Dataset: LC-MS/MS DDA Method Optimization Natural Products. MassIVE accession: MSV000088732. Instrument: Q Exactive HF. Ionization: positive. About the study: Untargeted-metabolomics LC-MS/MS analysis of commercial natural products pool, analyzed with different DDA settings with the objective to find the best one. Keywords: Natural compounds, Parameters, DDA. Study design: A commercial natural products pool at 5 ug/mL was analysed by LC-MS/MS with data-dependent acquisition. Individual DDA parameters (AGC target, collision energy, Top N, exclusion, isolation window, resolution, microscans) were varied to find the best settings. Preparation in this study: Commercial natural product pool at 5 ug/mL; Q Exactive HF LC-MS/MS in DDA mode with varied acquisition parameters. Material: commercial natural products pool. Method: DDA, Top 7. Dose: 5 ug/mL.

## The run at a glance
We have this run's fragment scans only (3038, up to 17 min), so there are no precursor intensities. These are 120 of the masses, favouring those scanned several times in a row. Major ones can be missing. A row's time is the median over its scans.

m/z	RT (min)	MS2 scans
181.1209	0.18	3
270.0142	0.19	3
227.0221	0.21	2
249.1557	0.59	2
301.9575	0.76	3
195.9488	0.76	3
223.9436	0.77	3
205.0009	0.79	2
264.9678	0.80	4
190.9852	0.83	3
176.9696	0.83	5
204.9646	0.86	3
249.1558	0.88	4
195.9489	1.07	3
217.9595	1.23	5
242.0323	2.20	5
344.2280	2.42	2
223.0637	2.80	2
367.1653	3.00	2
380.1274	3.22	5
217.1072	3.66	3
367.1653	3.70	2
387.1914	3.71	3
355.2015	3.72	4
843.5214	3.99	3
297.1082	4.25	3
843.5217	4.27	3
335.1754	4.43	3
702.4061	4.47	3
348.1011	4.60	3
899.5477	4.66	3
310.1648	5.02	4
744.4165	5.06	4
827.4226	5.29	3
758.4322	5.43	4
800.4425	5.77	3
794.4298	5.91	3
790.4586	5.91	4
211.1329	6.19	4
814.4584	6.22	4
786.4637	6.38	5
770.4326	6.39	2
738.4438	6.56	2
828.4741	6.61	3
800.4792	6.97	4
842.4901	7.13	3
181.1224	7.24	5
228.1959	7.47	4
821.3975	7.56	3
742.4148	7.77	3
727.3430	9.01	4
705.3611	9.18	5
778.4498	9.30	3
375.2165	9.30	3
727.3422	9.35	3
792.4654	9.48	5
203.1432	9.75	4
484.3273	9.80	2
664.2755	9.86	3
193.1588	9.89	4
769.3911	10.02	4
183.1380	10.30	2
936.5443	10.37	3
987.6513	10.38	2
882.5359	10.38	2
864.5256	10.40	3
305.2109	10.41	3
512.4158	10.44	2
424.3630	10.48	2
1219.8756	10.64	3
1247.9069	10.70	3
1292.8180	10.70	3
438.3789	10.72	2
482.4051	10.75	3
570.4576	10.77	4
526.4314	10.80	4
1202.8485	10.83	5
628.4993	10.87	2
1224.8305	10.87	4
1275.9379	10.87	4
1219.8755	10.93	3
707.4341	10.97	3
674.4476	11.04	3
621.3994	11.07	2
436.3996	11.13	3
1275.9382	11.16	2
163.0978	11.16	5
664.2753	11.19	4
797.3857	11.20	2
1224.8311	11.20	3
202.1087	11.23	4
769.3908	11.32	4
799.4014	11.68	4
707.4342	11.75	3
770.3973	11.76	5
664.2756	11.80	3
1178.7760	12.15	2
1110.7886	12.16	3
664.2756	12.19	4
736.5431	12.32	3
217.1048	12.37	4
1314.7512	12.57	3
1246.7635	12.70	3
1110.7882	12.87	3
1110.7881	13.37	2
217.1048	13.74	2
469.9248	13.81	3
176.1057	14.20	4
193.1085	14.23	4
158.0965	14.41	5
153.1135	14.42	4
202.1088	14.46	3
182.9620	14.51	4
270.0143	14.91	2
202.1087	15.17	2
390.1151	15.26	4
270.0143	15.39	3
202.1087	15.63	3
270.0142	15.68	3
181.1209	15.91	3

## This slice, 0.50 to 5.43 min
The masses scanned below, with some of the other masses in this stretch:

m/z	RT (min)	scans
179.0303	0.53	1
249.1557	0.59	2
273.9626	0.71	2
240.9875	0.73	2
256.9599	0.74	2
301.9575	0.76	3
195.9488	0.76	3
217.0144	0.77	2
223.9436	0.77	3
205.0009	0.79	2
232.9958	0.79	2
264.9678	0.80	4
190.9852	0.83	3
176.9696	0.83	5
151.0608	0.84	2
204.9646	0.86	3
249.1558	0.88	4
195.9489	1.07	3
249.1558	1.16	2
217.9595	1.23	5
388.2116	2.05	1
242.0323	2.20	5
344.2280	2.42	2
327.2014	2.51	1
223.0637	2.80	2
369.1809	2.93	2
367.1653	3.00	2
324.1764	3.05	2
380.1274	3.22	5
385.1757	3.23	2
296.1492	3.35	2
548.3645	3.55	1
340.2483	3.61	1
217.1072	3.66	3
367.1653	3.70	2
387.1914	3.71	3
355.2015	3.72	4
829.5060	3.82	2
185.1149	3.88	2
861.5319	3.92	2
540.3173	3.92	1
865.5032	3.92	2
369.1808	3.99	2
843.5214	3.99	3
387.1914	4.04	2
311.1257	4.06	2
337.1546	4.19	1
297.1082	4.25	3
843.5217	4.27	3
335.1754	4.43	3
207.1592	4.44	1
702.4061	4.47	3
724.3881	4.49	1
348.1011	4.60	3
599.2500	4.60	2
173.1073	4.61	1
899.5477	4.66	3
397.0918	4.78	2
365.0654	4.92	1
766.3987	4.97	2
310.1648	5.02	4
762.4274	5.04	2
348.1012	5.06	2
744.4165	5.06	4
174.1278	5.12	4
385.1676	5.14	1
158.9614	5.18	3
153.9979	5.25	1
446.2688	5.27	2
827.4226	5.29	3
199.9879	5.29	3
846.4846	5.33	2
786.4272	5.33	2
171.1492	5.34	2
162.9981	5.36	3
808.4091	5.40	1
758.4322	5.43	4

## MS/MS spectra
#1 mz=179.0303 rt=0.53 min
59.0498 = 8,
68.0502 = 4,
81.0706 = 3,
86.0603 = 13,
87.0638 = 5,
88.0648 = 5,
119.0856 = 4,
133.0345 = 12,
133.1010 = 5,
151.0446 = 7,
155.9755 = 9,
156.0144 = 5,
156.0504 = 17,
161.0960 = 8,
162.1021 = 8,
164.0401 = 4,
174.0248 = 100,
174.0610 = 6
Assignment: No formula scored well. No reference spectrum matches.

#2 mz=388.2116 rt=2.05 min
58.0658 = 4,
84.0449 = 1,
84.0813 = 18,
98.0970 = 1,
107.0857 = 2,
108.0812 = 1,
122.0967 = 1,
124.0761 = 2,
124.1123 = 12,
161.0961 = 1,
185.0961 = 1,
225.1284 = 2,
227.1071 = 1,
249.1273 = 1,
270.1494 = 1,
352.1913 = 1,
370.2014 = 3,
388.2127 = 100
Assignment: The ion is C22H30NO5+. (p = 0.99).
Peaks: 58.0658 = C3H8N+ | 84.0449 = C4H6NO+ | 84.0813 = C5H10N+ | 98.0970 = C6H12N+ | 107.0857 = C8H11+ | 108.0812 = C7H10N+ | 122.0967 = C8H12N+ | 124.0761 = C7H10NO+ | 124.1123 = C8H14N+ | 161.0961 = C11H13O+ | 185.0961 = C13H13O+ | 225.1284 = C16H17O+ (loss of C6H13NO4) | 227.1071 = C15H15O2+ (loss of C7H15NO3) | 270.1494 = C17H20NO2+ (loss of C5H10O3) | 352.1913 = C22H26NO3+ (loss of 2 H2O) | 370.2014 = C22H28NO4+ (loss of H2O) | 388.2127 = C22H30NO5+ (precursor)

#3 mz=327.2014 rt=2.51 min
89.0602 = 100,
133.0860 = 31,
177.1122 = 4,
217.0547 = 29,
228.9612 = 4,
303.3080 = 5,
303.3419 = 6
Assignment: C14H30O8, seen as [M+H]+; assigned to heptaethylene glycol, OCCOCCOCCOCCOCCOCCOCCO. (p = 0.95).
Chance of each structure for C14H30O8 [M+H]+: heptaethylene glycol, OCCOCCOCCOCCOCCOCCOCCO (0.95) | other (0.05)
Peaks: 89.0602 = C4H9O2+ (piece *CCOCCO) | 133.0860 = C6H13O3+ (piece *CCOCCOCCO) | 177.1122 = C8H17O4+ (piece *CCOCCOCCOCCO)

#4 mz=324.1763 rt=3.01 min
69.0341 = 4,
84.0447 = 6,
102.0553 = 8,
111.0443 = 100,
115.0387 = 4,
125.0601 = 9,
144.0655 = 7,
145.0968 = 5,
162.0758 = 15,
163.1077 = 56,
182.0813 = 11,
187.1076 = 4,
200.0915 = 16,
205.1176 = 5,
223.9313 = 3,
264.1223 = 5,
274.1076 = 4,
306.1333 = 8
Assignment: Ion C12H26N3O7+, likely [M+H]+ of C12H25N3O7; structure open. (p = 0.93).
Peaks: 84.0447 = C4H6NO+ | 102.0553 = C4H8NO2+ | 111.0443 = C6H7O2+ | 115.0387 = C5H7O3+ | 125.0601 = C7H9O2+ | 144.0655 = C6H10NO3+ (loss of C6H16N2O4) | 145.0968 = C6H13N2O2+ (loss of C6H13NO5) | 162.0758 = C6H12NO4+ (loss of C6H14N2O3) | 163.1077 = C6H15N2O3+ (loss of C6H11NO4) | 182.0813 = C9H12NO3+ | 187.1076 = C8H15N2O3+ (loss of C4H11NO4) | 200.0915 = C9H14NO4+ | 205.1176 = C8H17N2O4+ (loss of C4H9NO3)

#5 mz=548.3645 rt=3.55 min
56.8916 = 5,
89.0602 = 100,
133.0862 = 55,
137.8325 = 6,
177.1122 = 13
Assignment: Ion C24H54NO12+, likely [M+NH4]+ of C24H50O12; structure open. (p = 0.93).
Chance of each structure for C24H50O12 [M+NH4]+: CCOCCOCCOCCOCCOCCOCCOCCOCCOCCOCCOCCO (in silico) (0.13) | other (0.87)
Peaks: 89.0602 = C4H9O2+ | 133.0862 = C6H13O3+ | 177.1122 = C8H17O4+

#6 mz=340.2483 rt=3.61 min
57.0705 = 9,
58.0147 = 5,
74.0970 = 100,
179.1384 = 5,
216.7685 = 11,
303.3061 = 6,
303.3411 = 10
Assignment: The ion is C19H34NO4+. (p = 0.97).
Peaks: 57.0705 = C4H9+ | 74.0970 = C4H12N+

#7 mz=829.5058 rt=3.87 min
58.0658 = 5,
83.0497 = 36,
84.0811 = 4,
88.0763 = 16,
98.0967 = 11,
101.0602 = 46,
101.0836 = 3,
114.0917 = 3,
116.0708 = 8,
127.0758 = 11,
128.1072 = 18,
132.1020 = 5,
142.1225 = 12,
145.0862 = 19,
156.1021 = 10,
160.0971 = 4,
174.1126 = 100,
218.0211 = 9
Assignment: The ion is C42H73N2O14+. (p = 1.00).
Peaks: 58.0658 = C3H8N+ | 83.0497 = C5H7O+ | 84.0811 = C5H10N+ | 88.0763 = C4H10NO+ | 98.0967 = C6H12N+ | 101.0602 = C5H9O2+ | 116.0708 = C5H10NO2+ | 127.0758 = C7H11O2+ | 128.1072 = C7H14NO+ | 132.1020 = C6H14NO2+ | 142.1225 = C8H16NO+ | 145.0862 = C7H13O3+ | 156.1021 = C8H14NO2+ | 174.1126 = C8H16NO3+

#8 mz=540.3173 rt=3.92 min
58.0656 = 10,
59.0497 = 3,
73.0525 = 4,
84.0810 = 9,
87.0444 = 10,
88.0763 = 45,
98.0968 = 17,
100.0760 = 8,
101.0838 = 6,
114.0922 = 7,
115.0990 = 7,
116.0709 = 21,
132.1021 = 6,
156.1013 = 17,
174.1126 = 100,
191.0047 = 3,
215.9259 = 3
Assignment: The ion is C28H46NO9+. (p = 1.00).
Peaks: 58.0656 = C3H8N+ | 84.0810 = C5H10N+ | 87.0444 = C4H7O2+ | 88.0763 = C4H10NO+ | 98.0968 = C6H12N+ | 100.0760 = C5H10NO+ | 114.0922 = C6H12NO+ | 116.0709 = C5H10NO2+ | 132.1021 = C6H14NO2+ | 156.1013 = C8H14NO2+ | 174.1126 = C8H16NO3+

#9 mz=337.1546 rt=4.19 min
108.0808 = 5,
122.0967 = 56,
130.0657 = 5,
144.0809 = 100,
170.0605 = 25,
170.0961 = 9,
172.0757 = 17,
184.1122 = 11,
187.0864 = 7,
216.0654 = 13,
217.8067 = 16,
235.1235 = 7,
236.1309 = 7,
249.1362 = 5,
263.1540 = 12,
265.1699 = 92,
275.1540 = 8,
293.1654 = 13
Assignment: Ion C20H21N2O3+, likely [M+H]+ of C20H20N2O3; structure open. (p = 0.73).
Peaks: 108.0808 = C7H10N+ | 122.0967 = C8H12N+ | 130.0657 = C9H8N+ | 144.0809 = C10H10N+ (loss of C10H11NO3) | 170.0605 = C11H8NO+ (loss of C9H13NO2) | 170.0961 = C12H12N+ (loss of C8H9NO3) | 172.0757 = C11H10NO+ (loss of C9H11NO2) | 184.1122 = C13H14N+ (loss of C7H7NO3) | 187.0864 = C11H11N2O+ (loss of C9H10O2) | 216.0654 = C12H10NO3+ (loss of C8H11N) | 235.1235 = C16H15N2+ (loss of C4H6O3) | 263.1540 = C18H19N2+ (loss of C2H2O3) | 265.1699 = C18H21N2+ (loss of C2O3) | 275.1540 = C19H19N2+ (loss of CH2O3) | 293.1654 = C19H21N2O+ (loss of CO2)

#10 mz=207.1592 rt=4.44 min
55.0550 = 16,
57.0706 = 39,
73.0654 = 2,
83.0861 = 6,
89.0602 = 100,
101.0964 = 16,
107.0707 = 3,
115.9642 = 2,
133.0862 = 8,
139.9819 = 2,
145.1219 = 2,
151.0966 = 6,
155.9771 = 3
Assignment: C10H22O4, seen as [M+H]+; assigned to Triethylene glycol monobutyl ether, CCCCOCCOCCOCCO. (p = 0.91). Class: Organooxygen compounds.
Chance of each structure for C10H22O4 [M+H]+: Triethylene glycol monobutyl ether, CCCCOCCOCCOCCO (0.91) | other (0.09)
Peaks: 55.0550 = C4H7+ | 57.0706 = C4H9+ (piece *CCCC) | 83.0861 = C6H11+ | 89.0602 = C4H9O2+ (piece *CCOCCO) | 101.0964 = C6H13O+ (piece *CCOCCCC) | 133.0862 = C6H13O3+ (piece *CCOCCOCCO) | 151.0966 = C6H15O4+ (piece *OCCOCCOCCO)

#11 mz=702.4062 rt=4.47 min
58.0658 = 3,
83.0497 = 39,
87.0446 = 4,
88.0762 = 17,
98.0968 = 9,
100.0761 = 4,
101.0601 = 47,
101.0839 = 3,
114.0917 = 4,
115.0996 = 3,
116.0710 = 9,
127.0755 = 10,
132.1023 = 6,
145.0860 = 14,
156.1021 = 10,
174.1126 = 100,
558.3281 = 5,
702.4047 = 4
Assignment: Likely Turimycin, COC1C(O)CC(=O)OC(C)CC=CC=CC(O)C(C)CC(CC=O)C1OC1OC(C)C(OC2CC(C)(O)C(O)C(C)O2)C(N(C)C)C1O (C35H59NO13, [M+H]+). (p = 0.78).
Chance of each structure for C35H59NO13 [M+H]+: Turimycin, COC1C(O)CC(=O)OC(C)CC=CC=CC(O)C(C)CC(CC=O)C1OC1OC(C)C(OC2CC(C)(O)C(O)C(C)O2)C(N(C)C)C1O (0.78) | other (0.22)
Peaks: 83.0497 = C5H7O+ | 88.0762 = C4H10NO+ | 98.0968 = C6H12N+ | 100.0761 = C5H10NO+ | 101.0601 = C5H9O2+ | 116.0710 = C5H10NO2+ | 127.0755 = C7H11O2+ | 132.1023 = C6H14NO2+ | 145.0860 = C7H13O3+ (piece *C1CC(C)(O)C(O)C(C)O1) | 156.1021 = C8H14NO2+ | 174.1126 = C8H16NO3+ | 558.3281 = C28H48NO10+ (loss of C7H12O3) | 702.4047 = C35H60NO13+ (precursor)

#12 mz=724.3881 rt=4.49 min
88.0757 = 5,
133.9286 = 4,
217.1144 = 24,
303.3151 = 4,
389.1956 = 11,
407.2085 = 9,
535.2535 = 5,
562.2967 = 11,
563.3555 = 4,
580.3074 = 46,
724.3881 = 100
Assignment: Comes out with scan 11, and together they fit one molecule, C35H59NO13, as [M+H]+ there and [M+Na]+ here. The ion is then C35H59NNaO13+.
Chance of each structure for C35H59NO13 [M+Na]+: Turimycin, COC1C(O)CC(=O)OC(C)CC=CC=CC(O)C(C)CC(CC=O)C1OC1OC(C)C(OC2CC(C)(O)C(O)C(C)O2)C(N(C)C)C1O (0.46) | COC1C(O)CC(=O)OC(C)CC=CC=CC(O)C(C)CC(C(C)=O)C1OC1OC(C)C(OC2CC(C)(O)C(O)C(C)O2)C(N(C)C)C1O (0.04) | other (0.50)
Peaks: 88.0757 = C4H10NO+ | 389.1956 = C22H29O6+ | 535.2535 = C26H40NaO10+ (loss of C9H19NO3) | 563.3555 = C30H52NaO8+ (loss of C5H7NO5) | 724.3881 = C35H59NNaO13+ (precursor)

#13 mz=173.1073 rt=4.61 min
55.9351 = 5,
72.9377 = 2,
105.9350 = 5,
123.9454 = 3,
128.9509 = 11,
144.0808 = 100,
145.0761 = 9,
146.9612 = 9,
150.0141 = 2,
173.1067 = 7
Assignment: The ion is C11H13N2+. (p = 1.00).
Peaks: 144.0808 = C10H10N+ (loss of CH3N) | 145.0761 = C9H9N2+ (loss of C2H4) | 173.1067 = C11H13N2+ (precursor)

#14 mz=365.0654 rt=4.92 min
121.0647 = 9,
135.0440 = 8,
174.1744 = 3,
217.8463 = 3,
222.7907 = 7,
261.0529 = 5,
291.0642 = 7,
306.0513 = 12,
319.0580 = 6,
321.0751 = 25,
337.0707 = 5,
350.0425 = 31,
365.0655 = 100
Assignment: Ion C20H13O7+, likely [M+H]+ of C20H12O7; structure open.

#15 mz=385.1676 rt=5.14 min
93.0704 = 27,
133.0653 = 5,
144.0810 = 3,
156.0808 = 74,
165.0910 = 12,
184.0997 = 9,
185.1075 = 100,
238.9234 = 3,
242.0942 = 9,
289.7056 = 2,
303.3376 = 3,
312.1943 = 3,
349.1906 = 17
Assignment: Ion formula probably C22H26ClN2O2+. (p = 0.50).
Peaks: 93.0704 = C7H9+ | 133.0653 = C9H9O+ | 156.0808 = C11H10N+ | 165.0910 = C10H13O2+ | 185.1075 = C12H13N2+ | 242.0942 = C12H17ClNO2+ (loss of C10H9N) | 349.1906 = C22H25N2O2+ (loss of HCl)

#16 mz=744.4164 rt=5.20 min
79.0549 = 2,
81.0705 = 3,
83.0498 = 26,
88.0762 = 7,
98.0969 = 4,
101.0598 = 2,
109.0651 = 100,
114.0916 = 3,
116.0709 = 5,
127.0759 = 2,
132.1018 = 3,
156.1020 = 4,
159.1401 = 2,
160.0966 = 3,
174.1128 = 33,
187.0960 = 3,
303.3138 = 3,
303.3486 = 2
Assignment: [M+H]+ of C37H61NO14; best candidate, uncertain: Leucomycin A9, COC1C(O)CC(=O)OC(C)CC=CC=CC(O)C(C)CC(CC=O)C1OC1OC(C)C(OC2CC(C)(O)C(OC(C)=O)C(C)O2)C(N(C)C)C1O. (p = 0.68). Class: Organooxygen compounds.
Chance of each structure for C37H61NO14 [M+H]+: Leucomycin A9, COC1C(O)CC(=O)OC(C)CC=CC=CC(O)C(C)CC(CC=O)C1OC1OC(C)C(OC2CC(C)(O)C(OC(C)=O)C(C)O2)C(N(C)C)C1O (0.68) | COC1C(OC(C)=O)CC(=O)OC(C)CC=CC=CC(O)C(C)CC(CC=O)C1OC1OC(C)C(OC2CC(C)(O)C(O)C(C)O2)C(N(C)C)C1O (0.04) | other (0.28)
Peaks: 83.0498 = C5H7O+ | 88.0762 = C4H10NO+ | 109.0651 = C7H9O+ | 116.0709 = C5H10NO2+ | 156.1020 = C8H14NO2+ | 174.1128 = C8H16NO3+

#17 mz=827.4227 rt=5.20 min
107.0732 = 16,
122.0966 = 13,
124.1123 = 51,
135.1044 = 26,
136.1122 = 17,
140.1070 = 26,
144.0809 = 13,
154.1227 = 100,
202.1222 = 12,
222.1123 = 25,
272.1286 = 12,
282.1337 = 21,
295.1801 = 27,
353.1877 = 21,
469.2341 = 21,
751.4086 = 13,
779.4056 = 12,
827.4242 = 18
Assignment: Ion C46H59N4O10+, likely [M+H]+ of C46H58N4O10; structure open. (p = 0.86).
Chance of each structure for C46H58N4O10 [M+H]+: CCC1(O)CC2CN(CCc3c([nH]c4ccccc34)C(C(=O)OC)(c3cc4c(cc3OC)N(C)C3C(O)(C(=O)OC)C(OC(C)=O)C5(CC)C=CC[N+]6([O-])CCC43C56)C2)C1 (0.10) | CCC1(O)CC2CC(C(=O)OC)(c3cc4c(cc3OC)N(C)C3C(O)(C(=O)OC)C(OC(C)=O)C5(CC)C=CCN6CCC43C65)c3[nH]c4ccccc4c3CC[N+]([O-])(C2)C1 (0.07) | CCC1(O)CC2CN(CCc3c([nH]c4ccccc34)C(C(=O)OC)(c3cc4c(cc3OC)N(C)C3C(O)(C(=O)OC)C(OC(=O)CO)C5(CC)C=CCN6CCC43C65)C2)C1 (0.07) | other (0.76)
Peaks: 107.0732 = C7H9N+• | 122.0966 = C8H12N+ | 124.1123 = C8H14N+ | 135.1044 = C9H13N+• | 136.1122 = C9H14N+ | 140.1070 = C8H14NO+ | 144.0809 = C10H10N+ | 154.1227 = C9H16NO+ | 202.1222 = C13H16NO+ | 222.1123 = C12H16NO3+ | 272.1286 = C16H18NO3+ | 282.1337 = C14H20NO5+ | 295.1801 = C19H23N2O+ | 469.2341 = C26H33N2O6+ | 751.4086 = C44H55N4O7+ (loss of C2H4O3) | 827.4242 = C46H59N4O10+ (precursor)

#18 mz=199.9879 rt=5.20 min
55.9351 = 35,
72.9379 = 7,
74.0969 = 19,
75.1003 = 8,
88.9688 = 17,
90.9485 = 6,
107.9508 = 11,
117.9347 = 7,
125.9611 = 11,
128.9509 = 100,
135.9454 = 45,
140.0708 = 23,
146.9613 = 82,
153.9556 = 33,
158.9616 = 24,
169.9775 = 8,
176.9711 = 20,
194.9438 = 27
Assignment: Reads as inorganic or metal-containing ion. (p = 0.80)

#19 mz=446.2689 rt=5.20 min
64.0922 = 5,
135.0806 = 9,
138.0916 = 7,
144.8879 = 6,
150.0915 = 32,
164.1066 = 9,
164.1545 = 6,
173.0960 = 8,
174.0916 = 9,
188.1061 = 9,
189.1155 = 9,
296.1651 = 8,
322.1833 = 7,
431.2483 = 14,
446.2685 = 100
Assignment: Ion formula probably C29H36NO3+. (p = 0.70).
Chance of each structure for C29H35NO3 [M+H]+: CC#CC1(O)CCC2C3CCC4=CC(=O)CCC4=C3C(c3ccc(N(C)C)c(O)c3)CC21C (in silico) (0.14) | other (0.86)
Peaks: 135.0806 = C9H11O+ | 138.0916 = C8H12NO+ | 150.0915 = C9H12NO+ | 164.1066 = C10H14NO+ | 173.0960 = C12H13O+ | 174.0916 = C11H12NO+ | 189.1155 = C12H15NO+• | 296.1651 = C19H22NO2+ (loss of C10H14O) | 446.2685 = C29H36NO3+ (precursor)

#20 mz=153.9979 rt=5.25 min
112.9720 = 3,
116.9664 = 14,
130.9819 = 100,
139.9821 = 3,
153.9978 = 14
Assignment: Reads as inorganic or metal-containing ion. (p = 0.80)

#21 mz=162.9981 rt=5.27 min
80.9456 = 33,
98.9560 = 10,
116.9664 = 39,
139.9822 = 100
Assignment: Reads as inorganic or metal-containing ion. (p = 0.80)

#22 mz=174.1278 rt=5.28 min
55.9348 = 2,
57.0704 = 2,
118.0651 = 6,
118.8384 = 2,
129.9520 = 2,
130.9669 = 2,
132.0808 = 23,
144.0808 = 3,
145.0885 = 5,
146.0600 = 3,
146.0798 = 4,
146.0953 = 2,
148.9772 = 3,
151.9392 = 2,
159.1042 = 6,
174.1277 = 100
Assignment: Likely 2,2,4-Trimethyl-1,2-dihydroquinoline, CC1=CC(C)(C)Nc2ccccc21 (C12H15N, [M+H]+). (p = 0.88).
Chance of each structure for C12H15N [M+H]+: 2,2,4-Trimethyl-1,2-dihydroquinoline, CC1=CC(C)(C)Nc2ccccc21 (0.88) | other (0.12)
Peaks: 57.0704 = C4H9+ (loss of C8H7N) | 118.0651 = C8H8N+ (loss of C4H8) | 132.0808 = C9H10N+ (loss of C3H6) | 144.0808 = C10H10N+ (loss of C2H6) | 145.0885 = C10H11N+• | 159.1042 = C11H13N+• | 174.1277 = C12H16N+ (precursor)

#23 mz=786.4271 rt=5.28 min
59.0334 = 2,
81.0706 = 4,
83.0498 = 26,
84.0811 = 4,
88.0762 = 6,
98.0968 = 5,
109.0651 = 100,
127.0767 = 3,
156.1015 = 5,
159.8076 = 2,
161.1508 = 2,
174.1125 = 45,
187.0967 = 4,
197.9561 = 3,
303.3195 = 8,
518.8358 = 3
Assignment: Ion C39H64NO15+, likely [M+H]+ of C39H63NO15; structure open. (p = 0.98). Class: Carboxylic acids and derivatives.
Peaks: 83.0498 = C5H7O+ | 88.0762 = C4H10NO+ | 98.0968 = C6H12N+ | 109.0651 = C7H9O+ | 156.1015 = C8H14NO2+ | 174.1125 = C8H16NO3+ | 187.0967 = C9H15O4+

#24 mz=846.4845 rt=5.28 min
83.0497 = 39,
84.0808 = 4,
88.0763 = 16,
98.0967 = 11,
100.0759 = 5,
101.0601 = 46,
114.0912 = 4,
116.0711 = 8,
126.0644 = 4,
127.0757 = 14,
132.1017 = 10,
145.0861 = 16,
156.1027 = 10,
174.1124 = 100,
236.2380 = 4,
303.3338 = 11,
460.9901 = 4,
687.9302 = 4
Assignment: [M+H]+ of C42H71NO16; best candidate, uncertain: COC1C(O)CC(=O)OC(C)CC=CC=CC(OC2CC(C)(O)C(O)C(C)O2)C(C)CC(CC=O)C1OC1OC(C)C(OC2CC(C)(O)C(O)C(C)O2)C(N(C)C)C1O. (p = 0.56).
Chance of each structure for C42H71NO16 [M+H]+: COC1C(O)CC(=O)OC(C)CC=CC=CC(OC2CC(C)(O)C(O)C(C)O2)C(C)CC(CC=O)C1OC1OC(C)C(OC2CC(C)(O)C(O)C(C)O2)C(N(C)C)C1O (0.56) | COC1C(O)CC(=O)OC(C)CC=CC=CC(OC2CC(C)(O)C(O)CO2)C(C)CC(CC=O)C1OC1OC(C)C(OC2CC(C)(OC)C(O)C(C)O2)C(N(C)C)C1O (in silico) (0.03) | other (0.41)
Peaks: 83.0497 = C5H7O+ | 84.0808 = C5H10N+ | 88.0763 = C4H10NO+ | 98.0967 = C6H12N+ | 100.0759 = C5H10NO+ | 101.0601 = C5H9O2+ | 114.0912 = C6H12NO+ | 116.0711 = C5H10NO2+ | 127.0757 = C7H11O2+ | 132.1017 = C6H14NO2+ | 145.0861 = C7H13O3+ | 156.1027 = C8H14NO2+ | 174.1124 = C8H16NO3+

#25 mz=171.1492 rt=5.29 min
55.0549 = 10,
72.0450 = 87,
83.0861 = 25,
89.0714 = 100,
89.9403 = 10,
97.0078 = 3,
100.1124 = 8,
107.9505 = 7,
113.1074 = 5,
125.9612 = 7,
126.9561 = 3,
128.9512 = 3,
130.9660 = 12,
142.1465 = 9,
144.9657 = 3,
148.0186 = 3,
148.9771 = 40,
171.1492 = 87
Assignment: Ion C9H19N2O+, likely [M+H]+ of C9H18N2O; structure open. (p = 0.88).
Chance of each structure for C9H18N2O [M+H]+: 3-Cyclohexyl-1,1-dimethylurea, CN(C)C(=O)NC1CCCCC1 (0.49) | other (0.51)
Peaks: 55.0549 = C4H7+ (loss of C5H12N2O) | 72.0450 = C3H6NO+ (loss of C6H13N) | 83.0861 = C6H11+ (loss of C3H8N2O) | 89.0714 = C3H9N2O+ (loss of C6H10) | 100.1124 = C6H14N+ (loss of C3H5NO) | 113.1074 = C6H13N2+ (loss of C3H6O) | 171.1492 = C9H19N2O+ (precursor)

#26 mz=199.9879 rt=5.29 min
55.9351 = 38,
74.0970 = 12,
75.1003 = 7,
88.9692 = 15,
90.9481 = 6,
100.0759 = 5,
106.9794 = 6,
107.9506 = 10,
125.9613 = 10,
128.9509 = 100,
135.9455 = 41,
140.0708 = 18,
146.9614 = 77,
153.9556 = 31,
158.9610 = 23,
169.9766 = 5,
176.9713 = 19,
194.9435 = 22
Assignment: Reads as inorganic or metal-containing ion. (p = 0.80)

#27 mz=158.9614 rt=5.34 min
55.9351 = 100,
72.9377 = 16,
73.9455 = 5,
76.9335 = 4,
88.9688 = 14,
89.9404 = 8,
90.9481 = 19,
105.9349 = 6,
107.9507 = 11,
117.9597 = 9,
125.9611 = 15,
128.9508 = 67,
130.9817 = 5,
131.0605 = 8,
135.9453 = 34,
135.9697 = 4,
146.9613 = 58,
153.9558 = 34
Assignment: Reads as salt cluster ion. (p = 0.80)

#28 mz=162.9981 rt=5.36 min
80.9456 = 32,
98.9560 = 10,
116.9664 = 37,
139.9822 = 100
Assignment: Reads as inorganic or metal-containing ion. (p = 0.80)

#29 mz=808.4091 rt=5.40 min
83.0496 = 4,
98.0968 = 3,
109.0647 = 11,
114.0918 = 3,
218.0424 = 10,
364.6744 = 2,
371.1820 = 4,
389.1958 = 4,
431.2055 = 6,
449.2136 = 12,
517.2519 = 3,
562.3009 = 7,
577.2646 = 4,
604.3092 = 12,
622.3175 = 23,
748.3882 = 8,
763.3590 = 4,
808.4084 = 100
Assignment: Appears at about the same time as scan 23, and the two masses fit one molecule, C39H63NO15, as [M+H]+ there and [M+Na]+ here. Tentatively Leucomycin A8, COC1C(OC(C)=O)CC(=O)OC(C)CC=CC=CC(O)C(C)CC(CC=O)C1OC1OC(C)C(OC2CC(C)(O)C(OC(C)=O)C(C)O2)C(N(C)C)C1O or a related isomer (C39H63NO15, [M+Na]+). (p = 0.52).
Chance of each structure for C39H63NO15 [M+Na]+: Leucomycin A8, COC1C(OC(C)=O)CC(=O)OC(C)CC=CC=CC(O)C(C)CC(CC=O)C1OC1OC(C)C(OC2CC(C)(O)C(OC(C)=O)C(C)O2)C(N(C)C)C1O (0.25) | COC1C(O)CC(=O)OC(C)CC=CC=CC(OC(C)=O)C(C)CC(CC=O)C1OC1OC(C)C(OC2CC(C)(O)C(OC(C)=O)C(C)O2)C(N(C)C)C1O (0.15) | COC1C(OC(C)=O)CC(=O)OC(C)CC=CC=CC(O)C(C)CC(CC=O)C1OC1OC(C)C(OC2CC(C)(OC(C)=O)C(O)C(C)O2)C(N(C)C)C1O (0.12) | other (0.48)
Peaks: 83.0496 = C5H7O+ | 98.0968 = C6H12N+ | 109.0647 = C7H9O+ | 114.0918 = C6H12NO+ | 218.0424 = C9H9NNaO4+ | 389.1958 = C22H29O6+ | 431.2055 = C22H32NaO7+ | 517.2519 = C24H39NO11+• | 577.2646 = C30H41O11+ | 604.3092 = C30H47NNaO10+ | 748.3882 = C37H59NNaO13+ (loss of C2H4O2) | 808.4084 = C39H63NNaO15+ (precursor)

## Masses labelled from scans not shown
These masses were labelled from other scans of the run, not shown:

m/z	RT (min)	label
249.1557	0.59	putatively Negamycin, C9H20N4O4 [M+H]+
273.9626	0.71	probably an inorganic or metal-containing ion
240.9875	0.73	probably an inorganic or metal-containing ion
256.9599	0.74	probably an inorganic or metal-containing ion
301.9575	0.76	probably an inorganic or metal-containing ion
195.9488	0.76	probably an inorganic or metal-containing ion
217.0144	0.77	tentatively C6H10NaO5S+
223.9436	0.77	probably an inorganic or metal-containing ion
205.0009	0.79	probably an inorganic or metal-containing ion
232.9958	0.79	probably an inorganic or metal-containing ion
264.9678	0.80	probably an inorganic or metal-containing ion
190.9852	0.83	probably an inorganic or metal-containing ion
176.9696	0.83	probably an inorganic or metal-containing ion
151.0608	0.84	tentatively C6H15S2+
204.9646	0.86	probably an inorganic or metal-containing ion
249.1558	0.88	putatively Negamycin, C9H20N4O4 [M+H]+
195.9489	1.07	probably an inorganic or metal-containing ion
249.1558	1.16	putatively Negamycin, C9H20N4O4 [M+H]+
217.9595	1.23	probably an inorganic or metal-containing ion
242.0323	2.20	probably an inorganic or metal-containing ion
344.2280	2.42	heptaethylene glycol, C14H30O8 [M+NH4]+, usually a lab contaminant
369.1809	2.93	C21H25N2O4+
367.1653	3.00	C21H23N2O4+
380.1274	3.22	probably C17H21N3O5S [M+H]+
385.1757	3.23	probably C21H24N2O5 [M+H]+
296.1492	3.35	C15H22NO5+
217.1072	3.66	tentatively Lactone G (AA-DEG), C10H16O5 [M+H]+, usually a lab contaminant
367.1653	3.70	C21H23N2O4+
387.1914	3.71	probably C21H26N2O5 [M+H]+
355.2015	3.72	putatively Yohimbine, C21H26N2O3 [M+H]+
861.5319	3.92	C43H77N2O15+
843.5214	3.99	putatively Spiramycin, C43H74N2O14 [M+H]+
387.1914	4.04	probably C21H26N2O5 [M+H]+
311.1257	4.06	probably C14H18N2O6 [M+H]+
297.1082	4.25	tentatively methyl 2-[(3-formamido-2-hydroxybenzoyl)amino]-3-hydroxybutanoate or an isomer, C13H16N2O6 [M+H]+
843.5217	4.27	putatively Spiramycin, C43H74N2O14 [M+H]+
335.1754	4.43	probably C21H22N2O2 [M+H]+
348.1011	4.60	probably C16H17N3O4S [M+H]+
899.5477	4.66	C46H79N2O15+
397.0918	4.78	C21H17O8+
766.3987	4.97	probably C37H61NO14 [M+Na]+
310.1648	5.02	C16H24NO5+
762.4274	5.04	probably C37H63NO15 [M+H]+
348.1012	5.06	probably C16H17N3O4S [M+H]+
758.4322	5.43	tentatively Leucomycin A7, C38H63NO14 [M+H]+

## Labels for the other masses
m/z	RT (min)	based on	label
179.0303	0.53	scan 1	no label
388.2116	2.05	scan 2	C22H30NO5+
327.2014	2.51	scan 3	heptaethylene glycol, C14H30O8 [M+H]+, usually a lab contaminant
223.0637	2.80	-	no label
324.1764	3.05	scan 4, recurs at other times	probably C12H25N3O7 [M+H]+ (perhaps background, or a peak's tail)
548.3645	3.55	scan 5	probably C24H50O12 [M+NH4]+
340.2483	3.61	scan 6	C19H34NO4+
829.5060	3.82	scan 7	C42H73N2O14+
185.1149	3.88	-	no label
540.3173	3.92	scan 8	C28H46NO9+
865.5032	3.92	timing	probably [M+Na]+ of the molecule that gives 843.5214 (putatively Spiramycin)
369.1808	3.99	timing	probably [M+H-H2O]+ of the molecule that gives 387.1914 (C21H26N2O5)
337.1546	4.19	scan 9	probably C20H20N2O3 [M+H]+
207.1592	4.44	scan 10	Triethylene glycol monobutyl ether, C10H22O4 [M+H]+, usually a lab contaminant
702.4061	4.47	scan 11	likely Turimycin, C35H59NO13 [M+H]+
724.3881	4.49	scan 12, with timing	probably [M+Na]+ of the molecule that gives 702.4061 (likely Turimycin)
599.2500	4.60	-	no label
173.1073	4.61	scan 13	C11H13N2+
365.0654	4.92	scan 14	probably C20H12O7 [M+H]+
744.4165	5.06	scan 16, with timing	tentatively Leucomycin A9, C37H61NO14 [M+H]+, though it may just be [M+H-H2O]+ of the molecule that gives 762.4274 (C37H63NO15)
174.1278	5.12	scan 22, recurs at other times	likely 2,2,4-Trimethyl-1,2-dihydroquinoline, C12H15N [M+H]+, usually a lab contaminant (perhaps background, or a peak's tail)
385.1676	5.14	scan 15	tentatively C22H26ClN2O2+
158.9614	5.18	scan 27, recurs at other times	probably a salt cluster ion (perhaps background, or a peak's tail)
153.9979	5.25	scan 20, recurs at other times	probably an inorganic or metal-containing ion (perhaps background, or a peak's tail)
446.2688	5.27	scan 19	tentatively C29H36NO3+
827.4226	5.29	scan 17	probably C46H58N4O10 [M+H]+
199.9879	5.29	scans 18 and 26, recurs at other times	probably an inorganic or metal-containing ion (perhaps background, or a peak's tail)
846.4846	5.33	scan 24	tentatively COC1C(O)CC(=O)OC(C)CC=CC=CC(OC2CC(C)(O)C(O)C(C)O2)C(C)CC(CC=O)C1OC1OC(C)C(OC2CC(C)(O)C(O)C(C)O2)C(N(C)C)C1O, C42H71NO16 [M+H]+
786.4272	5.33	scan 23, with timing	probably [M+H]+ of the molecule that gives 808.4091 (tentatively Leucomycin A8 or an isomer)
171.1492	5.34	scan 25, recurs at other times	probably C9H18N2O [M+H]+ (perhaps background, or a peak's tail)
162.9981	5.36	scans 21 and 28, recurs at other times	probably an inorganic or metal-containing ion (perhaps background, or a peak's tail)
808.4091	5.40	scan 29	tentatively Leucomycin A8 or an isomer, C39H63NO15 [M+Na]+

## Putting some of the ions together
- At 3.99 min, 2 masses probably come from one molecule, putatively Spiramycin (C43H74N2O14): 843.5214 [M+H]+ and 865.5032 [M+Na]+.
- At 4.04 min, 2 masses probably come from one molecule, C21H26N2O5: 387.1914 [M+H]+ and 369.1808 [M+H-H2O]+.
- At 4.47 min, 2 masses probably come from one molecule, likely Turimycin (C35H59NO13): 702.4061 [M+H]+ and 724.3881 [M+Na]+.
- At 5.40 min, 2 masses probably come from one molecule, tentatively Leucomycin A8 or an isomer (C39H63NO15): 808.4091 [M+Na]+ and 786.4272 [M+H]+.